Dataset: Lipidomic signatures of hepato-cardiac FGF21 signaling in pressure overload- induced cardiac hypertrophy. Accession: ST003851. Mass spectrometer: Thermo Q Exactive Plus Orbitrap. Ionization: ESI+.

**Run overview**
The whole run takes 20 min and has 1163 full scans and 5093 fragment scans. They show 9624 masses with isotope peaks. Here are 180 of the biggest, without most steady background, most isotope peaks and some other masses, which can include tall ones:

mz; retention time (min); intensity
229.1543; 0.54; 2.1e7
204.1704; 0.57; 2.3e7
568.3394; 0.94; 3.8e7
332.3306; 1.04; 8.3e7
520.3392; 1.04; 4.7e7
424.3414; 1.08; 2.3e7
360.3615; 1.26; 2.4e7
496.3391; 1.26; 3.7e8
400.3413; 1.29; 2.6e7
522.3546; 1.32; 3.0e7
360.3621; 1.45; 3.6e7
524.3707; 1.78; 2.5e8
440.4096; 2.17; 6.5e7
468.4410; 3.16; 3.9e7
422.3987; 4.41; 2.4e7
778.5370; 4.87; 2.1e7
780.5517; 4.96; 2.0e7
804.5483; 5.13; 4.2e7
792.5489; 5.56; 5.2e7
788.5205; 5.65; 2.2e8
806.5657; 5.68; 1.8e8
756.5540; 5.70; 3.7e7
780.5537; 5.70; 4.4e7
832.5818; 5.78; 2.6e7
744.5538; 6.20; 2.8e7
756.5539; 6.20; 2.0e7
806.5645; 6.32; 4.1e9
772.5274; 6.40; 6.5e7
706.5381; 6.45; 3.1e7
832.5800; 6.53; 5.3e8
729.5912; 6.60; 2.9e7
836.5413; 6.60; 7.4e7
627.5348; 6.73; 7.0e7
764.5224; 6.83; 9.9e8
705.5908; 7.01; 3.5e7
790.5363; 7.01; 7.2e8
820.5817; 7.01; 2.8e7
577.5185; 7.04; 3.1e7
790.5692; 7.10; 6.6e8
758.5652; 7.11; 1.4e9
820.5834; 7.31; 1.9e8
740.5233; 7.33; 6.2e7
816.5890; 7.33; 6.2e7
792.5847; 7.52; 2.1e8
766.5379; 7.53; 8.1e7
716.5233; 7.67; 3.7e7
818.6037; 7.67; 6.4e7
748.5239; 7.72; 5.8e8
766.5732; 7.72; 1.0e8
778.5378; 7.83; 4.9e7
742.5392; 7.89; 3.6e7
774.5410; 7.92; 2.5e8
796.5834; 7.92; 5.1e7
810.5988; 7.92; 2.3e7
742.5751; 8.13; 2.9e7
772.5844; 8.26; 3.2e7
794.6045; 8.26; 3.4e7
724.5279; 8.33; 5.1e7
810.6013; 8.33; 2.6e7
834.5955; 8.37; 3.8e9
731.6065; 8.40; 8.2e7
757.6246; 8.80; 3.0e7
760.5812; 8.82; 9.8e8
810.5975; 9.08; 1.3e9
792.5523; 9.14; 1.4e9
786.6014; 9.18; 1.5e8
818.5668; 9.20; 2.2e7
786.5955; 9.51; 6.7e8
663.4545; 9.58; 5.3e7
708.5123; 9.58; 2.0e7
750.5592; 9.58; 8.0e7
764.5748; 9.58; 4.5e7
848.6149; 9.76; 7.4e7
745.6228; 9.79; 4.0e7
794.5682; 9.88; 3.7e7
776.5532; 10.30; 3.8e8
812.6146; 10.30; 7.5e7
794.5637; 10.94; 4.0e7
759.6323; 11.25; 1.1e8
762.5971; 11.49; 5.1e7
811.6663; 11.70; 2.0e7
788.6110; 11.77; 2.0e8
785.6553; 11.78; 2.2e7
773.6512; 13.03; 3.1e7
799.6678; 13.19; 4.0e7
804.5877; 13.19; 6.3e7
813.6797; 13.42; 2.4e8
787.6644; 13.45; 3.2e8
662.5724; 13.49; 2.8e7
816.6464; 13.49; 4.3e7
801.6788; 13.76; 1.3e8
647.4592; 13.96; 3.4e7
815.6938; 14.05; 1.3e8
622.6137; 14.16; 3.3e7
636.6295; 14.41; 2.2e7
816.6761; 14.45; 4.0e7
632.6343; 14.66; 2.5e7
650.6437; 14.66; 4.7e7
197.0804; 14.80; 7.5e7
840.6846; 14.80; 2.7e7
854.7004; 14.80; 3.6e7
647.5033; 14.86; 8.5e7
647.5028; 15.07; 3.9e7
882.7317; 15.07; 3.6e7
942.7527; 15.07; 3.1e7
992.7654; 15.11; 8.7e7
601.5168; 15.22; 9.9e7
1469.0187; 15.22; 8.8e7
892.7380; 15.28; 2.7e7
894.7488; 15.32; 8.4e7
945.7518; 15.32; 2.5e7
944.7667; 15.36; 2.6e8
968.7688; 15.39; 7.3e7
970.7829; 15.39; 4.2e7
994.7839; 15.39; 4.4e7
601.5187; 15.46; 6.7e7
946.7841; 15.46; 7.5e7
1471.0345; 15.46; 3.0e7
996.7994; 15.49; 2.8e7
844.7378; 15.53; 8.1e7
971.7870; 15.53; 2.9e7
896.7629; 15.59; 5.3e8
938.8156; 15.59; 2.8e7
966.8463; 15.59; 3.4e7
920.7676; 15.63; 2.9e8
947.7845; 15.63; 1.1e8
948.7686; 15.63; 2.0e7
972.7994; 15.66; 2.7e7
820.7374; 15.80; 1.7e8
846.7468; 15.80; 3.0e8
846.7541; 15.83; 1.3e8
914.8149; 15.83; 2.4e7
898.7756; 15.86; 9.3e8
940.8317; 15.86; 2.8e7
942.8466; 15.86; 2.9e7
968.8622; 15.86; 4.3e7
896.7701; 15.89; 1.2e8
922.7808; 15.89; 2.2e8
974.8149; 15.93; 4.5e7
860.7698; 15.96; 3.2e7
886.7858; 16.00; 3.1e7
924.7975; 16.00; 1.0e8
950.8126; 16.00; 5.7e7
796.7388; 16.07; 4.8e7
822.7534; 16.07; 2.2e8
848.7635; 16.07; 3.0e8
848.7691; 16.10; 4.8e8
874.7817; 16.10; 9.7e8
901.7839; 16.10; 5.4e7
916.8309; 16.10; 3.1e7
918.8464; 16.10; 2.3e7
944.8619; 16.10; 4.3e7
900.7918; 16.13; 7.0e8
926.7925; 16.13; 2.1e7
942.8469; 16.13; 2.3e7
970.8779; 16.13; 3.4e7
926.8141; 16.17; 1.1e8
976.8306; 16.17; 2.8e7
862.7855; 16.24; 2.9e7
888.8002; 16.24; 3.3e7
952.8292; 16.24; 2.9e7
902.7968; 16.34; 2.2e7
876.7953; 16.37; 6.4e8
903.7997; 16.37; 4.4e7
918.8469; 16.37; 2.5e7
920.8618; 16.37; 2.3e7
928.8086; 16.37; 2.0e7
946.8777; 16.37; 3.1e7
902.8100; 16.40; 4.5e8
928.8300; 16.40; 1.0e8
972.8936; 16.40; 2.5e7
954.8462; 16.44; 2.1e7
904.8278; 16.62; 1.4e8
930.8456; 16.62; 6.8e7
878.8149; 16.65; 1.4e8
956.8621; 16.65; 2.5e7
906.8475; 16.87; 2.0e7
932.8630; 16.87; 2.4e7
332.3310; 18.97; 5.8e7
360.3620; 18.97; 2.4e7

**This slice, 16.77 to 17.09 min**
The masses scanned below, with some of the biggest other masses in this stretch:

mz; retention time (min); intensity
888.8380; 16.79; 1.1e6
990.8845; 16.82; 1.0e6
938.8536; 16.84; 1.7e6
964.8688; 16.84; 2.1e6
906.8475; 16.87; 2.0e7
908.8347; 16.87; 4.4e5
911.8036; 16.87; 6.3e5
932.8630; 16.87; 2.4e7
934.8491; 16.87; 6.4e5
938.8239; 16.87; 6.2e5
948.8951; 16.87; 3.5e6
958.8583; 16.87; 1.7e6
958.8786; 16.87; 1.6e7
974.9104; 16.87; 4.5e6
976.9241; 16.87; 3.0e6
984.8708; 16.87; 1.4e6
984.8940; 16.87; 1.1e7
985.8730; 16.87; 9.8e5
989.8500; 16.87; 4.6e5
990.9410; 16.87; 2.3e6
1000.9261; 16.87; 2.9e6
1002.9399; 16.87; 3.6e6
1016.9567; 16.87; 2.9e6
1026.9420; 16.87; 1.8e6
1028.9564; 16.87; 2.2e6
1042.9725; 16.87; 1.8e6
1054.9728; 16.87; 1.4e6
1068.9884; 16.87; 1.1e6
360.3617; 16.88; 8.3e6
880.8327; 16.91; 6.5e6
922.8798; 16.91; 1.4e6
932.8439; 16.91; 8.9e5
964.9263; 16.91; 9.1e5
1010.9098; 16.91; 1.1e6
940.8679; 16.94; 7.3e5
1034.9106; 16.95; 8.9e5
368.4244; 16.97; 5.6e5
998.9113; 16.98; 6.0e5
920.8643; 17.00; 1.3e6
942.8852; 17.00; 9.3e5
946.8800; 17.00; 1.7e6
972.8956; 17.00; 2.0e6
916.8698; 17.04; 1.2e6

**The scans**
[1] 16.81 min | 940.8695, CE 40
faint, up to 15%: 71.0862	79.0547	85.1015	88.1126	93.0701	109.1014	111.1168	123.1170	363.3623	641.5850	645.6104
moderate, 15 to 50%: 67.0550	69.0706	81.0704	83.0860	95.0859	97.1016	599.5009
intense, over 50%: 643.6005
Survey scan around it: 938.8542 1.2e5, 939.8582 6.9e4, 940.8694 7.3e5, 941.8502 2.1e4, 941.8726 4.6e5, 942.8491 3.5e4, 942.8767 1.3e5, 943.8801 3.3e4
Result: Tentative composition C61H114NO5+.

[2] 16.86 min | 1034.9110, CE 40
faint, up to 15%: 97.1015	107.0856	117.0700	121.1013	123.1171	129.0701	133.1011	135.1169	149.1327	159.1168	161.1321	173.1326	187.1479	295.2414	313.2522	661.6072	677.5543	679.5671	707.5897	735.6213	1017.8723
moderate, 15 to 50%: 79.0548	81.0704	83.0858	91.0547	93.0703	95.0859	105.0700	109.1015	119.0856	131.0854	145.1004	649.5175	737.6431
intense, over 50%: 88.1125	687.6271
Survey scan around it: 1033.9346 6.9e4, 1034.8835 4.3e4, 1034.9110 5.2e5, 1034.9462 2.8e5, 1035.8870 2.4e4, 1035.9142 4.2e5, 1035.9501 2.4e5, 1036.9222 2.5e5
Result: Ion formula C67H120NO6+; adduct and structure open. Confidence 0.93. Likely class: Glycerolipids.
Peak assignments:
m/z 737.6431 C49H85O4+
m/z 687.6271 C45H83O4+
m/z 679.5671 C45H75O4+
m/z 677.5543 C45H73O4+
m/z 649.5175 C43H69O4+
m/z 313.2522 C22H33O+
m/z 295.2414 C22H31+
m/z 187.1479 C14H19+
m/z 173.1326 C13H17+
m/z 161.1321 C12H17+
m/z 159.1168 C12H15+
m/z 149.1327 C11H17+
m/z 135.1169 C10H15+
m/z 133.1011 C10H13+
m/z 131.0854 C10H11+
m/z 129.0701 C10H9+
m/z 123.1171 C9H15+
m/z 121.1013 C9H13+
m/z 119.0856 C9H11+
m/z 117.0700 C9H9+
m/z 109.1015 C8H13+
m/z 107.0856 C8H11+
m/z 105.0700 C8H9+
m/z 97.1015 C7H13+
m/z 95.0859 C7H11+
m/z 93.0703 C7H9+
m/z 91.0547 C7H7+
m/z 83.0858 C6H11+
m/z 81.0704 C6H9+
m/z 79.0548 C6H7+

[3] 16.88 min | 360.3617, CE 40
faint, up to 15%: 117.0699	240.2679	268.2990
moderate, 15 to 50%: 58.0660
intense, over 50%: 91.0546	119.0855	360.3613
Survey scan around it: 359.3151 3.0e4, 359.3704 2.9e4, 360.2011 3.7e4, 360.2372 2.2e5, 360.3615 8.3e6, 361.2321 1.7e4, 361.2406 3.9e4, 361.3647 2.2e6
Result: Ion formula C25H46N+; adduct and structure open. Confidence 1.00. Likely class: Benzene and substituted derivatives.
Peak assignments:
m/z 360.3613 precursor
m/z 119.0855 C9H11+
m/z 117.0699 C9H9+
m/z 91.0546 C7H7+
m/z 58.0660 C3H8N+

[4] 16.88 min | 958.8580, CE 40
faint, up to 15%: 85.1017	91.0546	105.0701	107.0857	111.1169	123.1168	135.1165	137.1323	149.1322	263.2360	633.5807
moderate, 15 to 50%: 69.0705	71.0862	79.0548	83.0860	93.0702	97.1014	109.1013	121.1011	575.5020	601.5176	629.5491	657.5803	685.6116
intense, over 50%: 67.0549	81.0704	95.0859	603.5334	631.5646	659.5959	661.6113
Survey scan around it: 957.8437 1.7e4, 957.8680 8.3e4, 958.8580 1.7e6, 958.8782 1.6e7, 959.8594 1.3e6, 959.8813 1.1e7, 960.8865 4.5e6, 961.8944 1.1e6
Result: By mass alone: 149.1322 C11H17+, 135.1165 C10H15+, 123.1168 C9H15+, 121.1011 C9H13+, 111.1169 C8H15+, 109.1013 C8H13+, 107.0857 C8H11+, 97.1014 C7H13+, 95.0859 C7H11+, 93.0702 C7H9+, 91.0546 C7H7+, 85.1017 C6H13+, 83.0860 C6H11+, 81.0704 C6H9+, 79.0548 C6H7+, 71.0862 C5H11+, 69.0705 C5H9+, 67.0549 C5H7+. No formula scored well. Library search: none. The spectrum may be mixed.

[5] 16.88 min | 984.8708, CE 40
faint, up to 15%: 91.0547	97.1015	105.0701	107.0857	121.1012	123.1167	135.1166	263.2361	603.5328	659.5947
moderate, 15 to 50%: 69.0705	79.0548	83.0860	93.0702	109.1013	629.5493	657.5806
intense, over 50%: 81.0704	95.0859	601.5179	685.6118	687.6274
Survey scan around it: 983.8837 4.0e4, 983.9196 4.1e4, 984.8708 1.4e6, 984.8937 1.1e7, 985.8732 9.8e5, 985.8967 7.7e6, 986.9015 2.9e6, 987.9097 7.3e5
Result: By mass alone: 135.1166 C10H15+, 123.1167 C9H15+, 121.1012 C9H13+, 109.1013 C8H13+, 107.0857 C8H11+, 97.1015 C7H13+, 95.0859 C7H11+, 93.0702 C7H9+, 91.0547 C7H7+, 83.0860 C6H11+, 81.0704 C6H9+, 79.0548 C6H7+, 69.0705 C5H9+. No formula scored well. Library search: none. The spectrum may be mixed.

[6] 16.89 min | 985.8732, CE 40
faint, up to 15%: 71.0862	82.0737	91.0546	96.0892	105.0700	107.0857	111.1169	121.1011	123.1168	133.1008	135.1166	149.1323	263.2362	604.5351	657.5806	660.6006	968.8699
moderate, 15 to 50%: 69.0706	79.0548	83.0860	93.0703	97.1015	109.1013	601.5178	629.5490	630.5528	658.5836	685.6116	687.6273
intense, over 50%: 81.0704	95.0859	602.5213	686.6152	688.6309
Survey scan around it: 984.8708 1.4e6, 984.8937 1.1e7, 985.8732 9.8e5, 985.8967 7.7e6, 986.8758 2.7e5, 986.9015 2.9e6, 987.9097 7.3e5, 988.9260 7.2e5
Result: By mass alone: 135.1166 C10H15+, 123.1168 C9H15+, 121.1011 C9H13+, 109.1013 C8H13+, 107.0857 C8H11+, 105.0700 C8H9+, 97.1015 C7H13+, 95.0859 C7H11+, 93.0703 C7H9+, 91.0546 C7H7+, 83.0860 C6H11+, 81.0704 C6H9+, 79.0548 C6H7+, 71.0862 C5H11+, 69.0706 C5H9+. No formula scored well. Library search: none. The spectrum may be mixed.

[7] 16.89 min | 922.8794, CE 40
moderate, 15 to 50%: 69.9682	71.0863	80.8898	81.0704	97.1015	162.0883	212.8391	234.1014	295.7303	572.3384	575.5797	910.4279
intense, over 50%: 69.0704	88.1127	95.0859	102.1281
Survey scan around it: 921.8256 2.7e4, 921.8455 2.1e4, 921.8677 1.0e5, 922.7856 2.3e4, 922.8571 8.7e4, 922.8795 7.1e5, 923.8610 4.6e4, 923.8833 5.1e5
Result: Tentative composition C58H116NO6+. Confidence 0.74. Likely class: Glycerolipids.
Peak assignments:
m/z 575.5797 C39H75O2+
m/z 97.1015 C7H13+
m/z 95.0859 C7H11+
m/z 81.0704 C6H9+
m/z 71.0863 C5H11+
m/z 69.0704 C5H9+

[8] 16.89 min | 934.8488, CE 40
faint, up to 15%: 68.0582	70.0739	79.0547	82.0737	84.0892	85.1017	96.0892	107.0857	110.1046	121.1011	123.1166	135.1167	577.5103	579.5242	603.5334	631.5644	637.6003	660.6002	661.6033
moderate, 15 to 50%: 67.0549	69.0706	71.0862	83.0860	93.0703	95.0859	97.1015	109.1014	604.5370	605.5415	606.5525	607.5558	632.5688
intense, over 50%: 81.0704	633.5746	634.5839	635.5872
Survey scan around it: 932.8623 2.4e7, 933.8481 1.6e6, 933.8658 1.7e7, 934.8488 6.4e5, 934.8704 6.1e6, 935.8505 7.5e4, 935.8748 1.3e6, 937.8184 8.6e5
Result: By mass alone: 135.1167 C10H15+, 123.1166 C9H15+, 121.1011 C9H13+, 109.1014 C8H13+, 107.0857 C8H11+, 97.1015 C7H13+, 95.0859 C7H11+, 93.0703 C7H9+, 85.1017 C6H13+, 83.0860 C6H11+, 81.0704 C6H9+, 79.0547 C6H7+, 71.0862 C5H11+, 69.0706 C5H9+, 67.0549 C5H7+. No formula scored well. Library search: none. The spectrum may be mixed.

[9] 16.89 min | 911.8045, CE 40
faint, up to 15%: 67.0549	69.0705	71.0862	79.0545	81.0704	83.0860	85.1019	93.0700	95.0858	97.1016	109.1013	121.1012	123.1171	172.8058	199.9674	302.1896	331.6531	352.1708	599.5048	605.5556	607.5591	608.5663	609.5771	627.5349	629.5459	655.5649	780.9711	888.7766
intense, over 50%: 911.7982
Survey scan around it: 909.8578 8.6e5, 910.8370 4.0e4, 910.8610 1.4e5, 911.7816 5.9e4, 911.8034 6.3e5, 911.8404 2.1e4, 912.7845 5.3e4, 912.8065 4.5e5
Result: By mass alone: 123.1171 C9H15+, 121.1012 C9H13+, 109.1013 C8H13+, 97.1016 C7H13+, 95.0858 C7H11+, 93.0700 C7H9+, 85.1019 C6H13+, 83.0860 C6H11+, 81.0704 C6H9+, 79.0545 C6H7+, 71.0862 C5H11+, 69.0705 C5H9+, 67.0549 C5H7+. No formula scored well. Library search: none.

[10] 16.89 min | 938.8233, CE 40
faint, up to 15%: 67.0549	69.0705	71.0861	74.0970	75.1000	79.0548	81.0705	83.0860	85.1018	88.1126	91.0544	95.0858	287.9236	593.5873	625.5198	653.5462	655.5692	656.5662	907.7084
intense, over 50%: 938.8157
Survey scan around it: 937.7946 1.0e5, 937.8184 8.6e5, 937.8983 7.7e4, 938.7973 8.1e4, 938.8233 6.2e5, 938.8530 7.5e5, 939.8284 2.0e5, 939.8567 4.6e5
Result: Tentative composition C59H110NaO6+. What was isolated is the M+1 isotope of that ion. Confidence 0.78. The spectrum may be mixed.

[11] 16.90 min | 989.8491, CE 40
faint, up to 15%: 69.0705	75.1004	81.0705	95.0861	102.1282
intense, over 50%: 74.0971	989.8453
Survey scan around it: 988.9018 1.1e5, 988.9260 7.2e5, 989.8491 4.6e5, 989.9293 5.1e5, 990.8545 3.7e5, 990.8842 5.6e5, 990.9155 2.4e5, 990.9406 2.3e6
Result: By mass alone: 95.0861 C7H11+, 81.0705 C6H9+, 74.0971 C4H12N+. No formula scored well. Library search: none. The spectrum may be mixed.

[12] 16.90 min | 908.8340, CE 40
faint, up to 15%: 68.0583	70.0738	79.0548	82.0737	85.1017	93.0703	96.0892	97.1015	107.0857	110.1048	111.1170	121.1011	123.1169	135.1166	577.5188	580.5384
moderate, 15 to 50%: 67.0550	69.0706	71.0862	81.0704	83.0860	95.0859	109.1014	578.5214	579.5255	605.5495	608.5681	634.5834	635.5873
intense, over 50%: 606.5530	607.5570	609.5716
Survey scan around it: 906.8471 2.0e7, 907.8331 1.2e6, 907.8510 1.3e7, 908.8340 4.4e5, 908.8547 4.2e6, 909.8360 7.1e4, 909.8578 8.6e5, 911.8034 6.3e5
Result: By mass alone: 123.1169 C9H15+, 121.1011 C9H13+, 109.1014 C8H13+, 97.1015 C7H13+, 95.0859 C7H11+, 93.0703 C7H9+, 85.1017 C6H13+, 83.0860 C6H11+, 81.0704 C6H9+, 79.0548 C6H7+, 71.0862 C5H11+, 69.0706 C5H9+, 67.0550 C5H7+. No formula scored well. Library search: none. The spectrum may be mixed.

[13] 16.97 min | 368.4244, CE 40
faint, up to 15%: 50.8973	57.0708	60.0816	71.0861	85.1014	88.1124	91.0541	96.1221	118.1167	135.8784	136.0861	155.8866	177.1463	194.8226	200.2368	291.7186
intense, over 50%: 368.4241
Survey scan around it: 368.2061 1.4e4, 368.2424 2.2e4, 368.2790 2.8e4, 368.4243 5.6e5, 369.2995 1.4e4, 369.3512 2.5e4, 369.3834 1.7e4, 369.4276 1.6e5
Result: Ion formula C25H54N+; adduct and structure open. Confidence 0.96. Likely class: Organonitrogen compounds.
Peak assignments:
m/z 368.4241 precursor
m/z 200.2368 C13H30N+
m/z 88.1124 C5H14N+
m/z 85.1014 C6H13+
m/z 71.0861 C5H11+
m/z 60.0816 C3H10N+
m/z 57.0708 C4H9+

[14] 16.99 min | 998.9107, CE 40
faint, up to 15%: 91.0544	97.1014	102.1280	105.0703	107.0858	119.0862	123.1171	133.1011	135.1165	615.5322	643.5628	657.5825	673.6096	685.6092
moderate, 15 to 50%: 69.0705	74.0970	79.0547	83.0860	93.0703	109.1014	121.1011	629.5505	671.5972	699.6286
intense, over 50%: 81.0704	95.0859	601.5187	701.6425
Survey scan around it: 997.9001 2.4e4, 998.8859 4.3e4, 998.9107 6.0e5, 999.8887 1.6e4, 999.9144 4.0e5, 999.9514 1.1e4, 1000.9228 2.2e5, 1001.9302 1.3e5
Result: Ion formula C64H120NO6+; adduct and structure open. Confidence 0.99. Likely class: Glycerolipids.
Peak assignments:
m/z 701.6425 C46H85O4+
m/z 699.6286 C46H83O4+
m/z 671.5972 C44H79O4+
m/z 657.5825 C43H77O4+
m/z 629.5505 C41H73O4+
m/z 601.5187 C39H69O4+
m/z 135.1165 C10H15+
m/z 133.1011 C10H13+
m/z 123.1171 C9H15+
m/z 121.1011 C9H13+
m/z 119.0862 C9H11+
m/z 109.1014 C8H13+
m/z 107.0858 C8H11+
m/z 105.0703 C8H9+
m/z 97.1014 C7H13+
m/z 95.0859 C7H11+
m/z 93.0703 C7H9+
m/z 91.0544 C7H7+
m/z 83.0860 C6H11+
m/z 81.0704 C6H9+
m/z 79.0547 C6H7+
m/z 69.0705 C5H9+

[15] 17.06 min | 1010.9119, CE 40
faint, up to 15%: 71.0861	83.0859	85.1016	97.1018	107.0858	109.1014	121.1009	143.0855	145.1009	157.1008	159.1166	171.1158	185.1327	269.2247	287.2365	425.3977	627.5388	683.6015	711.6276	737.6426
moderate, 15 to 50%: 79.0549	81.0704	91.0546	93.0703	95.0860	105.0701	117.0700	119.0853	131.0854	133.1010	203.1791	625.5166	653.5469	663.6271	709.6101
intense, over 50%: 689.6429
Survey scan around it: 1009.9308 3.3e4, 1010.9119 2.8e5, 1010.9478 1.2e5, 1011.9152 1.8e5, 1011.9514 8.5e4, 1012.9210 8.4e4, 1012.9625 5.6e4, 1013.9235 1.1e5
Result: Tentative composition C65H120NO6+.
Peak assignments:
m/z 737.6426 C49H85O4+
m/z 711.6276 C47H83O4+
m/z 689.6429 C45H85O4+
m/z 683.6015 C45H79O4+
m/z 663.6271 C43H83O4+
m/z 627.5388 C41H71O4+
m/z 287.2365 C20H31O+
m/z 203.1791 C15H23+
m/z 185.1327 C14H17+
m/z 159.1166 C12H15+
m/z 157.1008 C12H13+
m/z 145.1009 C11H13+
m/z 143.0855 C11H11+
m/z 133.1010 C10H13+
m/z 131.0854 C10H11+
m/z 121.1009 C9H13+
m/z 119.0853 C9H11+
m/z 117.0700 C9H9+
m/z 109.1014 C8H13+
m/z 107.0858 C8H11+
m/z 105.0701 C8H9+
m/z 97.1018 C7H13+
m/z 95.0860 C7H11+
m/z 93.0703 C7H9+
m/z 91.0546 C7H7+
m/z 85.1016 C6H13+
m/z 83.0859 C6H11+
m/z 81.0704 C6H9+
m/z 79.0549 C6H7+
m/z 71.0861 C5H11+

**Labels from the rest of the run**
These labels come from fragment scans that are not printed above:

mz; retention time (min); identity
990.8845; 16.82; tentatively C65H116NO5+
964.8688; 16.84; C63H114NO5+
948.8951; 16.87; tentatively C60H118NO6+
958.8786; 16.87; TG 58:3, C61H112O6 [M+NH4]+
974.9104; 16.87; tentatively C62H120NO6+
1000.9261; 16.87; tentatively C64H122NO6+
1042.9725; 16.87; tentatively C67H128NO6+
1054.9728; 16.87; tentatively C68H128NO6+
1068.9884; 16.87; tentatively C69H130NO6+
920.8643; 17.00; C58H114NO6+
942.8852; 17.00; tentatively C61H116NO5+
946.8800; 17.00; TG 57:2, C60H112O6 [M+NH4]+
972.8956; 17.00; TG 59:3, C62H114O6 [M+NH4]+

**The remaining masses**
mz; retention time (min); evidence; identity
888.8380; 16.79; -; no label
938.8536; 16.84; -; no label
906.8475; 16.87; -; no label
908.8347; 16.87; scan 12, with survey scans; probably an isotope peak of 907.8331
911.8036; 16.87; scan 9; no label
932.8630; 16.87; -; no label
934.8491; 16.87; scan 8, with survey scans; probably an isotope peak of 933.8473
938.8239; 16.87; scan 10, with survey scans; probably an isotope peak of 937.8190
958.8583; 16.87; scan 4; no label
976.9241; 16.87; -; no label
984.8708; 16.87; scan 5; no label
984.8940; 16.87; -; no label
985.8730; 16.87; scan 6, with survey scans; probably an isotope peak of 984.8708
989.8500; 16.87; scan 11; no label
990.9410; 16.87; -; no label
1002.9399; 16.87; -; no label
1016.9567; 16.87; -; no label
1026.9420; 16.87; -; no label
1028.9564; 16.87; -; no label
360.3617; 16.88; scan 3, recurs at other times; C25H46N+ (perhaps background, or a peak's tail)
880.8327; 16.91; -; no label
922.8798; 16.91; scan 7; tentatively C58H116NO6+
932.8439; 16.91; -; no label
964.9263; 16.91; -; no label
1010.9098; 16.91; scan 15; tentatively C65H120NO6+
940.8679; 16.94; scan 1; tentatively C61H114NO5+
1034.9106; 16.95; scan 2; C67H120NO6+
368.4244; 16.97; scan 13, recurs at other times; C25H54N+ (perhaps background, or a peak's tail)
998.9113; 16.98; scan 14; C64H120NO6+
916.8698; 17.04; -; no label